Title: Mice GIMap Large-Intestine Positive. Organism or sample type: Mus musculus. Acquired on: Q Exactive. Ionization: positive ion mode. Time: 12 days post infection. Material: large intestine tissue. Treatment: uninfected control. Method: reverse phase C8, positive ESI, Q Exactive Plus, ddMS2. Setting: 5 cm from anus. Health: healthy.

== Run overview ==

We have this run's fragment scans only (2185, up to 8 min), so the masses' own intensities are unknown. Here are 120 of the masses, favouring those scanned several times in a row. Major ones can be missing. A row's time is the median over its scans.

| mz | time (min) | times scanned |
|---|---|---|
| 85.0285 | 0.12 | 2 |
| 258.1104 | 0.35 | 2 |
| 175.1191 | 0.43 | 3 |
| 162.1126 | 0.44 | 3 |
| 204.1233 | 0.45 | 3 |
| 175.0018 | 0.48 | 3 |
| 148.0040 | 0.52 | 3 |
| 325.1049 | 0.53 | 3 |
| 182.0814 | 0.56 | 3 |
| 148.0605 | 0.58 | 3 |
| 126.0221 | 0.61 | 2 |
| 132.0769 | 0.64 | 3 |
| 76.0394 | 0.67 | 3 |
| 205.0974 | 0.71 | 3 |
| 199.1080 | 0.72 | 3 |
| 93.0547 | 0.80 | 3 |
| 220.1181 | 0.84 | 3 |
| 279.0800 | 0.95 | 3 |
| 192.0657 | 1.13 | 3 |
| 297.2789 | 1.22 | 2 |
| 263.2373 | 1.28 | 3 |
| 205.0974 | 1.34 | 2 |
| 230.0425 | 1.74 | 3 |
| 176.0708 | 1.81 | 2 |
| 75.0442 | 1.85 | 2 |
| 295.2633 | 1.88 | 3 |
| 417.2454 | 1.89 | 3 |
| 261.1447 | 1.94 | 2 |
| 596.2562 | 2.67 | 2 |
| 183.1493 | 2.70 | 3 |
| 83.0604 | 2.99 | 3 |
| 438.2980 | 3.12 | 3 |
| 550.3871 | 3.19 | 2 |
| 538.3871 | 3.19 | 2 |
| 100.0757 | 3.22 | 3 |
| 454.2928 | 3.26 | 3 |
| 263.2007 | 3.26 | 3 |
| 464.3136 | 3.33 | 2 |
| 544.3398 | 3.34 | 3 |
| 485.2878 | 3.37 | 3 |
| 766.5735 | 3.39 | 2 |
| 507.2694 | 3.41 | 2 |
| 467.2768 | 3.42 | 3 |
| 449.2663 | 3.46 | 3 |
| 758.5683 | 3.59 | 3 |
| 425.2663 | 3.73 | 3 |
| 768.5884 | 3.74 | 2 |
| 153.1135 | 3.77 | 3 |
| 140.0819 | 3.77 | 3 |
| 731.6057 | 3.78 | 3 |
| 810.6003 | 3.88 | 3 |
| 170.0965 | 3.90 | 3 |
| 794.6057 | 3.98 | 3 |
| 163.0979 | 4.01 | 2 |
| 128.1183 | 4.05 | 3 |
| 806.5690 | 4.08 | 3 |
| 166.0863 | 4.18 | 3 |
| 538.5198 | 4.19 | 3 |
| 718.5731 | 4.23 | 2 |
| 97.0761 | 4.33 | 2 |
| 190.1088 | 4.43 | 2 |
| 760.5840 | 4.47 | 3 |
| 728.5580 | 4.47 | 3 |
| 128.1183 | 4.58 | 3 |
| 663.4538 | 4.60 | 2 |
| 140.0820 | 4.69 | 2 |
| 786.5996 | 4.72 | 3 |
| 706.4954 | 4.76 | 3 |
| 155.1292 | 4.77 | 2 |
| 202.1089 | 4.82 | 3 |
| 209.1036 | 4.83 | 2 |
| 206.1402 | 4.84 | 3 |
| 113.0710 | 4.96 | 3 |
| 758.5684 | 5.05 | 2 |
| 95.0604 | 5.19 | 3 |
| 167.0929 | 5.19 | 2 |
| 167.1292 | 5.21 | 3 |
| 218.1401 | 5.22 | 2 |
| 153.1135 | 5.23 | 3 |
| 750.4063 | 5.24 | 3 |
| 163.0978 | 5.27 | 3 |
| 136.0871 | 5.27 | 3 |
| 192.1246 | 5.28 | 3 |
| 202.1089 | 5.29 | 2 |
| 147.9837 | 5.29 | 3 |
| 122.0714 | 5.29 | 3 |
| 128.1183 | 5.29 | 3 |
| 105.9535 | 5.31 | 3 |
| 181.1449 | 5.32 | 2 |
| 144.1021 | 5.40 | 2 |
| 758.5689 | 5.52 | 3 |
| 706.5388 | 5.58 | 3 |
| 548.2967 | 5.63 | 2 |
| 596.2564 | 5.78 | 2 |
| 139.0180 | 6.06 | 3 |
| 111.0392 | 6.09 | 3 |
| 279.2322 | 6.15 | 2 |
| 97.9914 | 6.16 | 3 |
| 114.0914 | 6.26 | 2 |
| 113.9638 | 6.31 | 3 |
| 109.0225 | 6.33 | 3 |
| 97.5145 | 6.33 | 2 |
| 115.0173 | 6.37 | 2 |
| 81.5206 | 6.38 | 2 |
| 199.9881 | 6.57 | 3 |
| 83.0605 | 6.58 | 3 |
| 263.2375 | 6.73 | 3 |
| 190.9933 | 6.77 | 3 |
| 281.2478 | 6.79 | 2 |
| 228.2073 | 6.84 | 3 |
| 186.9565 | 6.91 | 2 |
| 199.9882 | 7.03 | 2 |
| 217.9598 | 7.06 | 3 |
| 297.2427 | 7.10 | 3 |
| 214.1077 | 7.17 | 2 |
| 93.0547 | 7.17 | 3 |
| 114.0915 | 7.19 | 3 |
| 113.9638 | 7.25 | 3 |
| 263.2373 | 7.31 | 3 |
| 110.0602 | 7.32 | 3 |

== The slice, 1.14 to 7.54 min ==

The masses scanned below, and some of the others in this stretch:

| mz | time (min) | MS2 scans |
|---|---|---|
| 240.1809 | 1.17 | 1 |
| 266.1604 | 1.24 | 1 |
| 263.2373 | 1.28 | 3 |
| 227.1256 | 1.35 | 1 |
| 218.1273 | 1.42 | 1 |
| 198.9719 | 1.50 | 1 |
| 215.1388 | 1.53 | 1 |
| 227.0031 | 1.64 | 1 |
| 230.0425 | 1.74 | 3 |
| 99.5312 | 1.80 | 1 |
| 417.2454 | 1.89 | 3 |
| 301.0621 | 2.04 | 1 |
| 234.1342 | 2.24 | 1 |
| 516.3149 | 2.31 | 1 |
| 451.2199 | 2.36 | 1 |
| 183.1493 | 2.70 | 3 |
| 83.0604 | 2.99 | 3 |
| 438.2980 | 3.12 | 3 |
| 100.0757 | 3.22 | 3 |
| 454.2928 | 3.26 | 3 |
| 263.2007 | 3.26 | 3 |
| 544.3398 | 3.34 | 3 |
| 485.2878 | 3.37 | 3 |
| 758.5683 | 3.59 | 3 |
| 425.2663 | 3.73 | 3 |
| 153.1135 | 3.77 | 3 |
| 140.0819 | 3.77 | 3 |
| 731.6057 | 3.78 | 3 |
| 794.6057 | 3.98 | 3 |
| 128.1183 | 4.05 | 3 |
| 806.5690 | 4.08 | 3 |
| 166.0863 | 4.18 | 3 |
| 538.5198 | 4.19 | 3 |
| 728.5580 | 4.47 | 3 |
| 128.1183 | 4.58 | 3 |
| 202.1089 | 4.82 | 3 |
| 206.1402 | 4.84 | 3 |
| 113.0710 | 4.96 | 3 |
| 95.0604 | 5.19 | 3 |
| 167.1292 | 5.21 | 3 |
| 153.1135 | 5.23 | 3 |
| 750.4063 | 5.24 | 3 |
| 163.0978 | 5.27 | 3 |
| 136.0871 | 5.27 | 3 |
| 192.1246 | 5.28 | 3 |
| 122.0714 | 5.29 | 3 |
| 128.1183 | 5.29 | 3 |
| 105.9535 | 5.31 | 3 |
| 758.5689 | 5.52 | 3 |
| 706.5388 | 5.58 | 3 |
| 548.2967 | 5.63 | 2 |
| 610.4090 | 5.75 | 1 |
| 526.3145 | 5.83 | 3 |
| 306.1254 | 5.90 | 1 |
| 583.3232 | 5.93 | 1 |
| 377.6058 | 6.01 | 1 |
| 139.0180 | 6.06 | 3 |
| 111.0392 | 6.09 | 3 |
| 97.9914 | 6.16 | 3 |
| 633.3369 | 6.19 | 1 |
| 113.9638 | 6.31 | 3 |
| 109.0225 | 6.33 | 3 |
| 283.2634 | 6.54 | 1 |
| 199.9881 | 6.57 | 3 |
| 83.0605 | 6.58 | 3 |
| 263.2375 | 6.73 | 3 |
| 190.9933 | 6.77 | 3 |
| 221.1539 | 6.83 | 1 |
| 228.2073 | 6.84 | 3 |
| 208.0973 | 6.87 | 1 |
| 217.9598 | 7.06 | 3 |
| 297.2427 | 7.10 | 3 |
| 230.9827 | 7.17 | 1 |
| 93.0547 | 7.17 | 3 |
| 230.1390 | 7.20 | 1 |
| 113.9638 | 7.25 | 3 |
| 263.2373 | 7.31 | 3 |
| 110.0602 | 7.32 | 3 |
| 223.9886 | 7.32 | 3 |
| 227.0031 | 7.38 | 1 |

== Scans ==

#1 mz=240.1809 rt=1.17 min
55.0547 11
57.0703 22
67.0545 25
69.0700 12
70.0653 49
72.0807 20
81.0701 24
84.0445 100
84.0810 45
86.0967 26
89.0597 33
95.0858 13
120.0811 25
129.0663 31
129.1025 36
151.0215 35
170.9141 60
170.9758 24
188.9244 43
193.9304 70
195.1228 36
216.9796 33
Ion formula probably C10H26NO5+. The call may need more than this one scan.
Assigned peaks: 195.1228 C8H19O5+; 95.0858 C7H11+; 89.0597 C4H9O2+; 81.0701 C6H9+; 69.0700 C5H9+; 67.0545 C5H7+; 57.0703 C4H9+; 55.0547 C4H7+

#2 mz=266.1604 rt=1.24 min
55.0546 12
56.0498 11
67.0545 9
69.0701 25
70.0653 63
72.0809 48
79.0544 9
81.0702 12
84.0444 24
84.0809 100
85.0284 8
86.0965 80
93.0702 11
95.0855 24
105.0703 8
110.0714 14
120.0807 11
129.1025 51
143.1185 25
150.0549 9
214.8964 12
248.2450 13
Ion formula probably C11H24NO6+. Another ion of the same compound would help confirm this.
Assigned peaks: 150.0549 C8H8NO2+; 120.0807 C8H10N+; 105.0703 C8H9+; 95.0855 C7H11+; 93.0702 C7H9+; 86.0965 C5H12N+; 85.0284 C4H5O2+; 84.0809 C5H10N+; 84.0444 C4H6NO+; 81.0702 C6H9+; 79.0544 C6H7+; 72.0809 C4H10N+; 70.0653 C4H8N+; 69.0701 C5H9+; 67.0545 C5H7+; 56.0498 C3H6N+; 55.0546 C4H7+

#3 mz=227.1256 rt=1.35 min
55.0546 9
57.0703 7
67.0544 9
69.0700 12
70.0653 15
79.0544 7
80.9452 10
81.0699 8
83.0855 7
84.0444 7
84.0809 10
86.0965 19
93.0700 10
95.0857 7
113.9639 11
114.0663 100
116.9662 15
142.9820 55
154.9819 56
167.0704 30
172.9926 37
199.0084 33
Possibly a dimer of the ion at 114.0663. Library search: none. No confident formula. By mass alone: 114.0663 C4H8N3O+, 86.0965 C5H12N+, 84.0809 C5H10N+, 83.0855 C6H11+, 70.0653 C4H8N+, 69.0700 C5H9+, 57.0703 C4H9+, 55.0546 C4H7+.

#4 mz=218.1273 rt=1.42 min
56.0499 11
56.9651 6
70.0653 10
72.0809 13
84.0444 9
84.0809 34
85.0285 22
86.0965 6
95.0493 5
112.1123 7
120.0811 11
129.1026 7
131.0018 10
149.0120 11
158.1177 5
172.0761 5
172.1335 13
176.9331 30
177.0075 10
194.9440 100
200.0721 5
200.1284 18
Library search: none. No confident formula. By mass alone: 172.1335 C9H18NO2+, 158.1177 C8H16NO2+, 129.1026 C6H13N2O+, 120.0811 C8H10N+, 112.1123 C7H14N+, 86.0965 C5H12N+, 84.0809 C5H10N+, 84.0444 C4H6NO+, 72.0809 C4H10N+, 70.0653 C4H8N+, 56.0499 C3H6N+.

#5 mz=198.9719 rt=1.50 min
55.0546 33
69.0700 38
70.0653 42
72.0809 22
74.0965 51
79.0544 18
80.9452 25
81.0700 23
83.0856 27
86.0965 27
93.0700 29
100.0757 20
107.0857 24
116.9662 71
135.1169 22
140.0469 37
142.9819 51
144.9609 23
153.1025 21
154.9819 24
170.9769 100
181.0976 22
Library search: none. No confident formula. Precursor loses CO to 170.9769, CO2 to 154.9819.

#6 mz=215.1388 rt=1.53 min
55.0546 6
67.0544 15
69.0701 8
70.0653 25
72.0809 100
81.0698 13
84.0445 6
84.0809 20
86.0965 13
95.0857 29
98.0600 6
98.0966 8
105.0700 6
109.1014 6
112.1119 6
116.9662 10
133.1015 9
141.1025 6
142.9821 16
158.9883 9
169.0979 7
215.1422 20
Ion C10H19N2O3+, likely [M+H]+ of C10H18N2O3; structure open.
Assigned peaks: 169.0979 C8H13N2O2+; 141.1025 C7H13N2O+; 112.1119 C7H14N+; 109.1014 C8H13+; 105.0700 C8H9+; 98.0966 C6H12N+; 98.0600 C5H8NO+; 95.0857 C7H11+; 86.0965 C5H12N+; 84.0809 C5H10N+; 84.0445 C4H6NO+; 81.0698 C6H9+; 72.0809 C4H10N+; 70.0653 C4H8N+; 69.0701 C5H9+; 67.0544 C5H7+; 55.0546 C4H7+
Possible structures for C10H18N2O3 [M+H]+ (probability): H-Pro-Val-OH, CC(C)C(NC(=O)C1CCCN1)C(=O)O: 11%; not listed: 89%

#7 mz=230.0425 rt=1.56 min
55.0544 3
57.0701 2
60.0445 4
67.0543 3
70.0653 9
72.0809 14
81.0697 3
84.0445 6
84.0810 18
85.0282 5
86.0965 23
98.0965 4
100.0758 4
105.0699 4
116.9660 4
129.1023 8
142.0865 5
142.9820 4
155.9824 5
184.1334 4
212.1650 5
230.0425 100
The ion is C10H9NNaO4+. Another ion of the same compound would help confirm this.

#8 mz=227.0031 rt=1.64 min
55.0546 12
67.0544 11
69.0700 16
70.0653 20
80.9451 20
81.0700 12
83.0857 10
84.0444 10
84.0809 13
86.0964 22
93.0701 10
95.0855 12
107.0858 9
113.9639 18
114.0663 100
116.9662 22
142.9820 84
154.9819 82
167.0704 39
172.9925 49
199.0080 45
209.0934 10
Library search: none. No confident formula. Precursor loses CO to 199.0080, C6H10O4 to 80.9451.

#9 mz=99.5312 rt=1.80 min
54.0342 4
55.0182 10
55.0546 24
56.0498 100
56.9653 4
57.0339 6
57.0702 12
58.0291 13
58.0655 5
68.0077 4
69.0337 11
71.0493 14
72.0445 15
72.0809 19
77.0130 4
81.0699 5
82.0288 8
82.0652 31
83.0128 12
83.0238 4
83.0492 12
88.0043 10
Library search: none. No confident formula.

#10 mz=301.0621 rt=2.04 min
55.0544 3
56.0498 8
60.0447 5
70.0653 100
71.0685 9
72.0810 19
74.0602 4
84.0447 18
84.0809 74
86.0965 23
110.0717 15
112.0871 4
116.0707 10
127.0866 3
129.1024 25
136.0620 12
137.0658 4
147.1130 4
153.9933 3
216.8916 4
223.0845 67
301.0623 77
Tentatively O=C(O)C1CSC(Cc2c[nH]c3ccc(O)cc23)N1 (C13H14N2O3S, [M+Na]+). Class: Carboxylic acids and derivatives. Another ion of the same compound would help confirm this.
Assigned peaks: 301.0623 precursor; 223.0845 C12H12N2NaO+; 116.0707 C5H10NO2+; 84.0809 C5H10N+; 84.0447 C4H6NO+; 74.0602 C3H8NO+; 72.0810 C4H10N+; 70.0653 C4H8N+; 60.0447 C2H6NO+; 56.0498 C3H6N+

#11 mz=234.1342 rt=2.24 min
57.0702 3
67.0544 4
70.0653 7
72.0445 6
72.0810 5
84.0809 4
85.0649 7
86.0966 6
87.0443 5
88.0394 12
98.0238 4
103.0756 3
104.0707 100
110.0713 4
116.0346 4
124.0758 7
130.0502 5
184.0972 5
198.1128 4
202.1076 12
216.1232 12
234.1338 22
Tentatively Methyl pantothenate, COC(=O)CCNC(=O)C(O)C(C)(C)CO (C10H19NO5, [M+H]+). Class: Carboxylic acids and derivatives.
Assigned peaks: 234.1338 precursor; 216.1232 C10H18NO4+; 202.1076 C9H16NO4+; 198.1128 C10H16NO3+; 184.0972 C9H14NO3+; 130.0502 C5H8NO3+; 124.0758 C7H10NO+; 104.0707 C4H10NO2+; 88.0394 C3H6NO2+; 87.0443 C4H7O2+; 86.0966 C5H12N+; 85.0649 C5H9O+; 72.0810 C4H10N+; 72.0445 C3H6NO+; 70.0653 C4H8N+
Possible structures for C10H19NO5 [M+H]+ (probability): Methyl pantothenate, COC(=O)CCNC(=O)C(O)C(C)(C)CO: 63%; not listed: 37%

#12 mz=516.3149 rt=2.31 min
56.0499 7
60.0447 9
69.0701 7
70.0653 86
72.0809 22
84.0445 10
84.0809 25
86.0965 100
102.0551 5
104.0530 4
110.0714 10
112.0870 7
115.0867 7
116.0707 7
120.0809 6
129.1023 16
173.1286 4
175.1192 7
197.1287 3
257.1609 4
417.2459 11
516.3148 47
Ion C22H42N7O7+, likely [M+H]+ of C22H41N7O7; structure open. This scan alone may not settle the call.
Assigned peaks: 516.3148 precursor; 417.2459 C17H33N6O6+; 257.1609 C11H21N4O3+; 175.1192 C6H15N4O2+; 173.1286 C8H17N2O2+; 129.1023 C6H13N2O+; 120.0809 C8H10N+; 116.0707 C5H10NO2+; 115.0867 C5H11N2O+; 112.0870 C5H10N3+; 110.0714 C5H8N3+; 102.0551 C4H8NO2+; 86.0965 C5H12N+; 84.0809 C5H10N+; 84.0445 C4H6NO+; 72.0809 C4H10N+; 70.0653 C4H8N+; 69.0701 C5H9+; 60.0447 C2H6NO+; 56.0499 C3H6N+

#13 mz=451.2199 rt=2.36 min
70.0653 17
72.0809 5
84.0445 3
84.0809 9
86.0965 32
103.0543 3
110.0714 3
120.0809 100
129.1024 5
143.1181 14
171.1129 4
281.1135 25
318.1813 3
Ion formula probably C21H31N4O7+. Another ion of the same compound would help confirm this.
Assigned peaks: 281.1135 C13H17N2O5+; 171.1129 C8H15N2O2+; 143.1181 C7H15N2O+; 129.1024 C6H13N2O+; 120.0809 C8H10N+; 86.0965 C5H12N+; 84.0809 C5H10N+; 72.0809 C4H10N+; 70.0653 C4H8N+

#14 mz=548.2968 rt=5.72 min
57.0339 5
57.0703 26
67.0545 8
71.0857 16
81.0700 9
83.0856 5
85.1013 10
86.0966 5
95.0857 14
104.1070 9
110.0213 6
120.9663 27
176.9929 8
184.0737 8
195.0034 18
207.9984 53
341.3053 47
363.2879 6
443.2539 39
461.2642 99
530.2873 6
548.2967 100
Lipid LPS 18:0 (C24H48NO9P, [M+Na]+); chains and positions are not fixed.
Assigned peaks: 548.2967 precursor; 530.2873 C24H46NNaO8P+; 461.2642 C21H43NaO7P+; 443.2539 C21H41NaO6P+; 363.2879 C21H40NaO3+; 341.3053 C21H41O3+; 207.9984 C3H8NNaO6P+; 195.0034 C3H9NaO6P+; 176.9929 C3H7NaO5P+; 110.0213 C3H5NNaO2+; 104.1070 C5H14NO+; 95.0857 C7H11+; 86.0966 C5H12N+; 85.1013 C6H13+; 83.0856 C6H11+; 81.0700 C6H9+; 71.0857 C5H11+; 67.0545 C5H7+; 57.0703 C4H9+; 57.0339 C3H5O+

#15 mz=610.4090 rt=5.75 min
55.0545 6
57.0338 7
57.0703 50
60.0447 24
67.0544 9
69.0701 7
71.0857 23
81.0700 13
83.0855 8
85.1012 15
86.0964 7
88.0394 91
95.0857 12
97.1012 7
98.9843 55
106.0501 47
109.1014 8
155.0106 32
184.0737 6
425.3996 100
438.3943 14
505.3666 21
Lipid LPS 24:0 (C30H60NO9P, [M+H]+); chains and positions are not fixed.
Assigned peaks: 505.3666 C27H54O6P+; 438.3943 C27H52NO3+; 425.3996 C27H53O3+; 184.0737 C5H15NO4P+; 155.0106 C3H8O5P+; 109.1014 C8H13+; 106.0501 C3H8NO3+; 98.9843 H4O4P+; 97.1012 C7H13+; 95.0857 C7H11+; 88.0394 C3H6NO2+; 86.0964 C5H12N+; 85.1012 C6H13+; 83.0855 C6H11+; 81.0700 C6H9+; 71.0857 C5H11+; 69.0701 C5H9+; 67.0544 C5H7+; 60.0447 C2H6NO+; 57.0703 C4H9+; 57.0338 C3H5O+; 55.0545 C4H7+

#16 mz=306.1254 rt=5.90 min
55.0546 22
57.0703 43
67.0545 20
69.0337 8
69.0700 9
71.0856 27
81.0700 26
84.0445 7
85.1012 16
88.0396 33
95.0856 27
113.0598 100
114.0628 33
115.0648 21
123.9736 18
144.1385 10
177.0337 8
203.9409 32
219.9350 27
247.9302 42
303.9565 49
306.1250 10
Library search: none. No confident formula. By mass alone: 113.0598 C6H9O2+, 95.0856 C7H11+, 88.0396 C3H6NO2+, 85.1012 C6H13+, 84.0445 C4H6NO+, 81.0700 C6H9+, 71.0856 C5H11+, 69.0700 C5H9+, 69.0337 C4H5O+, 67.0545 C5H7+, 57.0703 C4H9+, 55.0546 C4H7+.

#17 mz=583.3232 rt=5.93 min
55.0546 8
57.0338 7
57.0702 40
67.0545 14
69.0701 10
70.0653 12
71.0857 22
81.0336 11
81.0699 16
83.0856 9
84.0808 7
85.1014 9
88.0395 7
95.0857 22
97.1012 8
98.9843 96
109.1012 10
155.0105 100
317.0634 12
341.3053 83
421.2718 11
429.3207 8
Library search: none. No confident formula. Precursor loses C6H10O5 to 421.2718. By mass alone: 109.1012 C8H13+, 97.1012 C7H13+, 95.0857 C7H11+, 88.0395 C3H6NO2+, 85.1014 C6H13+, 84.0808 C5H10N+, 83.0856 C6H11+, 81.0699 C6H9+, 81.0336 C5H5O+, 71.0857 C5H11+, 70.0653 C4H8N+, 69.0701 C5H9+, 67.0545 C5H7+, 57.0702 C4H9+, 57.0338 C3H5O+, 55.0546 C4H7+.

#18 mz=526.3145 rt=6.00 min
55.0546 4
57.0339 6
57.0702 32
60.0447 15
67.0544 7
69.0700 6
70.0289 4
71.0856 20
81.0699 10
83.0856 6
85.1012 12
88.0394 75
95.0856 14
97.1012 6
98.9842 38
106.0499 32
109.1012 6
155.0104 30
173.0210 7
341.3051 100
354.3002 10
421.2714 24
Tentatively the lipid LPS 18:0 (C24H48NO9P, [M+H]+).
Assigned peaks: 421.2714 C21H42O6P+; 354.3002 C21H40NO3+; 341.3051 C21H41O3+; 173.0210 C3H10O6P+; 155.0104 C3H8O5P+; 109.1012 C8H13+; 106.0499 C3H8NO3+; 98.9842 H4O4P+; 97.1012 C7H13+; 95.0856 C7H11+; 88.0394 C3H6NO2+; 85.1012 C6H13+; 83.0856 C6H11+; 81.0699 C6H9+; 71.0856 C5H11+; 69.0700 C5H9+; 67.0544 C5H7+; 60.0447 C2H6NO+; 57.0702 C4H9+; 57.0339 C3H5O+; 55.0546 C4H7+

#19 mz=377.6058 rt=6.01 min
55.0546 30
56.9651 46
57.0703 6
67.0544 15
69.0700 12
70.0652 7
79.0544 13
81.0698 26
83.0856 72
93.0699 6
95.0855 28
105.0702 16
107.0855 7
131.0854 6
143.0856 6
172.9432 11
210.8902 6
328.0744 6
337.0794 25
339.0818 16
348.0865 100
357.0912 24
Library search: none. No confident formula. By mass alone: 143.0856 C11H11+, 131.0854 C10H11+, 107.0855 C8H11+, 105.0702 C8H9+, 95.0855 C7H11+, 93.0699 C7H9+, 83.0856 C6H11+, 81.0698 C6H9+, 79.0544 C6H7+, 70.0652 C4H8N+, 69.0700 C5H9+, 67.0544 C5H7+, 57.0703 C4H9+, 55.0546 C4H7+.

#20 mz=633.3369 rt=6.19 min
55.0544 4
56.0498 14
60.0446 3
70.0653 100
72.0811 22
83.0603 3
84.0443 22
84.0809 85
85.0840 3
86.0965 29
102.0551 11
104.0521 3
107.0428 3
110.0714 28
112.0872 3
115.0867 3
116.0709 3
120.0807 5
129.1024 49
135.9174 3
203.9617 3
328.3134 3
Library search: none. No confident formula. By mass alone: 129.1024 C6H13N2O+, 120.0807 C8H10N+, 110.0714 C5H8N3+, 102.0551 C4H8NO2+, 86.0965 C5H12N+, 84.0809 C5H10N+, 84.0443 C4H6NO+, 72.0811 C4H10N+, 70.0653 C4H8N+, 56.0498 C3H6N+.

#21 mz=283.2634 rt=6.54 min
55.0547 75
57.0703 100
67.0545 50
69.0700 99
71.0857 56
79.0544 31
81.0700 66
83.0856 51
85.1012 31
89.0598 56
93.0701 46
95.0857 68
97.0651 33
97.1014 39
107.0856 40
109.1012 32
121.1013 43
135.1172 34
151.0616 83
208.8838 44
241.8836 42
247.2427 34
The ion is C18H35O2+. Class: Fatty Acyls.
Assigned peaks: 247.2427 C18H31+; 135.1172 C10H15+; 121.1013 C9H13+; 109.1012 C8H13+; 107.0856 C8H11+; 97.1014 C7H13+; 97.0651 C6H9O+; 95.0857 C7H11+; 93.0701 C7H9+; 85.1012 C6H13+; 83.0856 C6H11+; 81.0700 C6H9+; 79.0544 C6H7+; 71.0857 C5H11+; 69.0700 C5H9+; 67.0545 C5H7+; 57.0703 C4H9+; 55.0547 C4H7+

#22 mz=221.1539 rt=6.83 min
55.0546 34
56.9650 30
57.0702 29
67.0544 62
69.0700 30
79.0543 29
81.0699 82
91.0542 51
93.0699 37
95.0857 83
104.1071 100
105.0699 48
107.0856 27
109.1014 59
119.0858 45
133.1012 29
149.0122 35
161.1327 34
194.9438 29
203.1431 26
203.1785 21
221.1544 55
The ion is C14H21O2+.
Assigned peaks: 221.1544 precursor; 203.1431 C14H19O+; 161.1327 C12H17+; 133.1012 C10H13+; 119.0858 C9H11+; 109.1014 C8H13+; 107.0856 C8H11+; 105.0699 C8H9+; 95.0857 C7H11+; 93.0699 C7H9+; 91.0542 C7H7+; 81.0699 C6H9+; 79.0543 C6H7+; 69.0700 C5H9+; 67.0544 C5H7+; 57.0702 C4H9+; 55.0546 C4H7+

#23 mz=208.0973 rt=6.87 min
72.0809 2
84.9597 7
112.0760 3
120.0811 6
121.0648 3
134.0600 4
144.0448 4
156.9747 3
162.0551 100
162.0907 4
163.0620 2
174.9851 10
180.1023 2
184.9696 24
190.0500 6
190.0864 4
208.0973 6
Ion C11H14NO3+, likely [M+H]+ of C11H13NO3; structure open.
Assigned peaks: 208.0973 precursor; 190.0864 C11H12NO2+; 162.0907 C10H12NO+; 162.0551 C9H8NO2+; 134.0600 C8H8NO+; 120.0811 C8H10N+
Possible structures for C11H13NO3 [M+H]+ (probability): N-acetylphenylalanine, CC(=O)NC(Cc1ccccc1)C(=O)O: 37%; ethyl 2-acetamidobenzoate, CCOC(=O)c1ccccc1NC(C)=O: 4%; not listed: 59%

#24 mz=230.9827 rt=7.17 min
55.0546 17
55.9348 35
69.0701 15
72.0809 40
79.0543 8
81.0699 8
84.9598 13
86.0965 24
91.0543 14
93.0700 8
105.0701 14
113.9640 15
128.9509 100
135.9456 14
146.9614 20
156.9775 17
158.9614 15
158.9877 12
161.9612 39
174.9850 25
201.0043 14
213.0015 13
Reads as inorganic or metal-containing ion.

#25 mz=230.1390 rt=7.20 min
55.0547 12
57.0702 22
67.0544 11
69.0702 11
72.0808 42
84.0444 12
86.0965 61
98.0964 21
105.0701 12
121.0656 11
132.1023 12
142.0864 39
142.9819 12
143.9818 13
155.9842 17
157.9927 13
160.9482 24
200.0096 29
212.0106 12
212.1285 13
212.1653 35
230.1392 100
The ion is C11H20NO4+.
Assigned peaks: 230.1392 precursor; 212.1285 C11H18NO3+; 142.0864 C7H12NO2+; 132.1023 C6H14NO2+; 121.0656 C8H9O+; 105.0701 C8H9+; 98.0964 C6H12N+; 86.0965 C5H12N+; 84.0444 C4H6NO+; 72.0808 C4H10N+; 69.0702 C5H9+; 67.0544 C5H7+; 57.0702 C4H9+; 55.0547 C4H7+

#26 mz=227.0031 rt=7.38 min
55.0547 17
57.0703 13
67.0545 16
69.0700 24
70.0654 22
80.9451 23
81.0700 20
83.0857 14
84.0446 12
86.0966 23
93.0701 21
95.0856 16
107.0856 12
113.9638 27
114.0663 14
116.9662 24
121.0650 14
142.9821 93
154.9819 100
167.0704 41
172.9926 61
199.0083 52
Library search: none. No confident formula. Precursor loses CO to 199.0083, C6H10O4 to 80.9451.

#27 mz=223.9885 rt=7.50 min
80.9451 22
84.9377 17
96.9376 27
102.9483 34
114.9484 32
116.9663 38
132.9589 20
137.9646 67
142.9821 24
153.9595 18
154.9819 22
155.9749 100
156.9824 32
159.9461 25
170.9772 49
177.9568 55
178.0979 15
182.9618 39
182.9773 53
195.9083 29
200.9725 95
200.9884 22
Reads as inorganic or metal-containing ion.

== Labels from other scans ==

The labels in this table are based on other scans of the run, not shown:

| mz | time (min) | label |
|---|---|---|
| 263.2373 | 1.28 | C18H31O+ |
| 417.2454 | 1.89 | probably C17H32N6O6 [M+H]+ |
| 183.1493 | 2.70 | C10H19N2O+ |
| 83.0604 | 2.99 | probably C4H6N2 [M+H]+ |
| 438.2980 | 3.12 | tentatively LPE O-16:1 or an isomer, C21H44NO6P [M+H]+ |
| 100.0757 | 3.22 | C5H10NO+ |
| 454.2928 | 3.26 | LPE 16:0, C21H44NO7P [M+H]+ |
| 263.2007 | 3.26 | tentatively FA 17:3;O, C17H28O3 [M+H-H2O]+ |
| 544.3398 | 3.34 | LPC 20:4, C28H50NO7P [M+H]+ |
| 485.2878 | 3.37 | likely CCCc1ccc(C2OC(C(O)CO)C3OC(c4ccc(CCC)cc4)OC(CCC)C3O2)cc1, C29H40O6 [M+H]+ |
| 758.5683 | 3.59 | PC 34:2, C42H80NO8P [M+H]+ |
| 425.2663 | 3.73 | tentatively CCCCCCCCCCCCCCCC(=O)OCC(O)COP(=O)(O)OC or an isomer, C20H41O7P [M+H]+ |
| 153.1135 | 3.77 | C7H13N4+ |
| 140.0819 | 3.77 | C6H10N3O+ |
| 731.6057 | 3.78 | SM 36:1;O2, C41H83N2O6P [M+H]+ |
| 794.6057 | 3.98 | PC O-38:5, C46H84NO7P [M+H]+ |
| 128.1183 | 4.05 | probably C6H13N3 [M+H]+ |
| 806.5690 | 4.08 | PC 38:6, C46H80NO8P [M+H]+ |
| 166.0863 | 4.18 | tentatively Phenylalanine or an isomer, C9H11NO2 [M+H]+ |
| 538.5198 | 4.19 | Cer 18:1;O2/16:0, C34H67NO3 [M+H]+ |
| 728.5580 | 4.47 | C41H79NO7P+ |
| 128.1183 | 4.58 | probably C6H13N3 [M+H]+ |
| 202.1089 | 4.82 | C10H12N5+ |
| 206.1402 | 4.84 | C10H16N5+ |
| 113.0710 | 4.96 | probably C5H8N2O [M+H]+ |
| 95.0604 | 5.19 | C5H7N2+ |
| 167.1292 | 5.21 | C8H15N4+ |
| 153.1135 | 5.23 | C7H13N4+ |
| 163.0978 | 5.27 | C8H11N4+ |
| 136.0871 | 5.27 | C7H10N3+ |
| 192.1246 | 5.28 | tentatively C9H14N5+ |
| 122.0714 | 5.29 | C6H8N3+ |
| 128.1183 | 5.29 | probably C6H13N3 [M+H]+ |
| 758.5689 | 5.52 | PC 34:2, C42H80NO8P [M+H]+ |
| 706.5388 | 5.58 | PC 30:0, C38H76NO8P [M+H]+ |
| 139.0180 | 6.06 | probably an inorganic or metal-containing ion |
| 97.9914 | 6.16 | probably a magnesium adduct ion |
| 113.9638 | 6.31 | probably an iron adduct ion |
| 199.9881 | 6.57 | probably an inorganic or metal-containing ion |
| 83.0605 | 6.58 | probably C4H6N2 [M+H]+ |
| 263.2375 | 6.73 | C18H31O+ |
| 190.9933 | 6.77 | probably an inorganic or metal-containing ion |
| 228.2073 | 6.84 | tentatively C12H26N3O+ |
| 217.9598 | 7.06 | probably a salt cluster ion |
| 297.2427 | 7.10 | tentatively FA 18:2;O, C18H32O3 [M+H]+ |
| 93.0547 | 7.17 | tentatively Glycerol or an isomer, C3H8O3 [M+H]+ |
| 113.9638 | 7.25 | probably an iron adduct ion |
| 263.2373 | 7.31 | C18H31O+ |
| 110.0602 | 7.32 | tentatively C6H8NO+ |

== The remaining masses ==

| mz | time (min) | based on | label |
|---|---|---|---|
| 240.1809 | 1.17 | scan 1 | tentatively C10H26NO5+ |
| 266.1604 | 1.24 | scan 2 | tentatively C11H24NO6+ |
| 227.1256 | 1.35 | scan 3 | unknown |
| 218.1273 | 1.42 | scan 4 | unknown |
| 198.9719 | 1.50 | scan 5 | unknown |
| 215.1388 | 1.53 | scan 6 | probably C10H18N2O3 [M+H]+ |
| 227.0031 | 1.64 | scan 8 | unknown |
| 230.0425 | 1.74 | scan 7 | probably C10H9NNaO4+ |
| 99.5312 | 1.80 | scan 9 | unknown |
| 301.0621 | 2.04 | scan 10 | tentatively O=C(O)C1CSC(Cc2c[nH]c3ccc(O)cc23)N1, C13H14N2O3S [M+Na]+ |
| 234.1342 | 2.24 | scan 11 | tentatively Methyl pantothenate, C10H19NO5 [M+H]+ |
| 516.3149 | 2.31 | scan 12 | probably C22H41N7O7 [M+H]+ |
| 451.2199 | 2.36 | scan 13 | tentatively C21H31N4O7+ |
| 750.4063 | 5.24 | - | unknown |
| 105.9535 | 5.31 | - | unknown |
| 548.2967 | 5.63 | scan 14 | LPS 18:0, C24H48NO9P [M+Na]+ |
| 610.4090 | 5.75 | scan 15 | LPS 24:0, C30H60NO9P [M+H]+ |
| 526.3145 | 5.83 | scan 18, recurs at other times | tentatively LPS 18:0, C24H48NO9P [M+H]+ (perhaps background, or a peak's tail) |
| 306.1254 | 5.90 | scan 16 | unknown |
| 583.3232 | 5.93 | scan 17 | unknown |
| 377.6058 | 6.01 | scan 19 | unknown |
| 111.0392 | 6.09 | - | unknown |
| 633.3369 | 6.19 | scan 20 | unknown |
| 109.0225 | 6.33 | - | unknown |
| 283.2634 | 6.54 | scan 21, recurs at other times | C18H35O2+ (perhaps background, or a peak's tail) |
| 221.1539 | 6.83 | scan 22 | C14H21O2+ |
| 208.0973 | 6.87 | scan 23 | probably C11H13NO3 [M+H]+ |
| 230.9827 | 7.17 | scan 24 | probably an inorganic or metal-containing ion |
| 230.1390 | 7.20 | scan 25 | C11H20NO4+ |
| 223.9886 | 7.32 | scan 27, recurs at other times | probably an inorganic or metal-containing ion (perhaps background, or a peak's tail) |
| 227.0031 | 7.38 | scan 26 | unknown |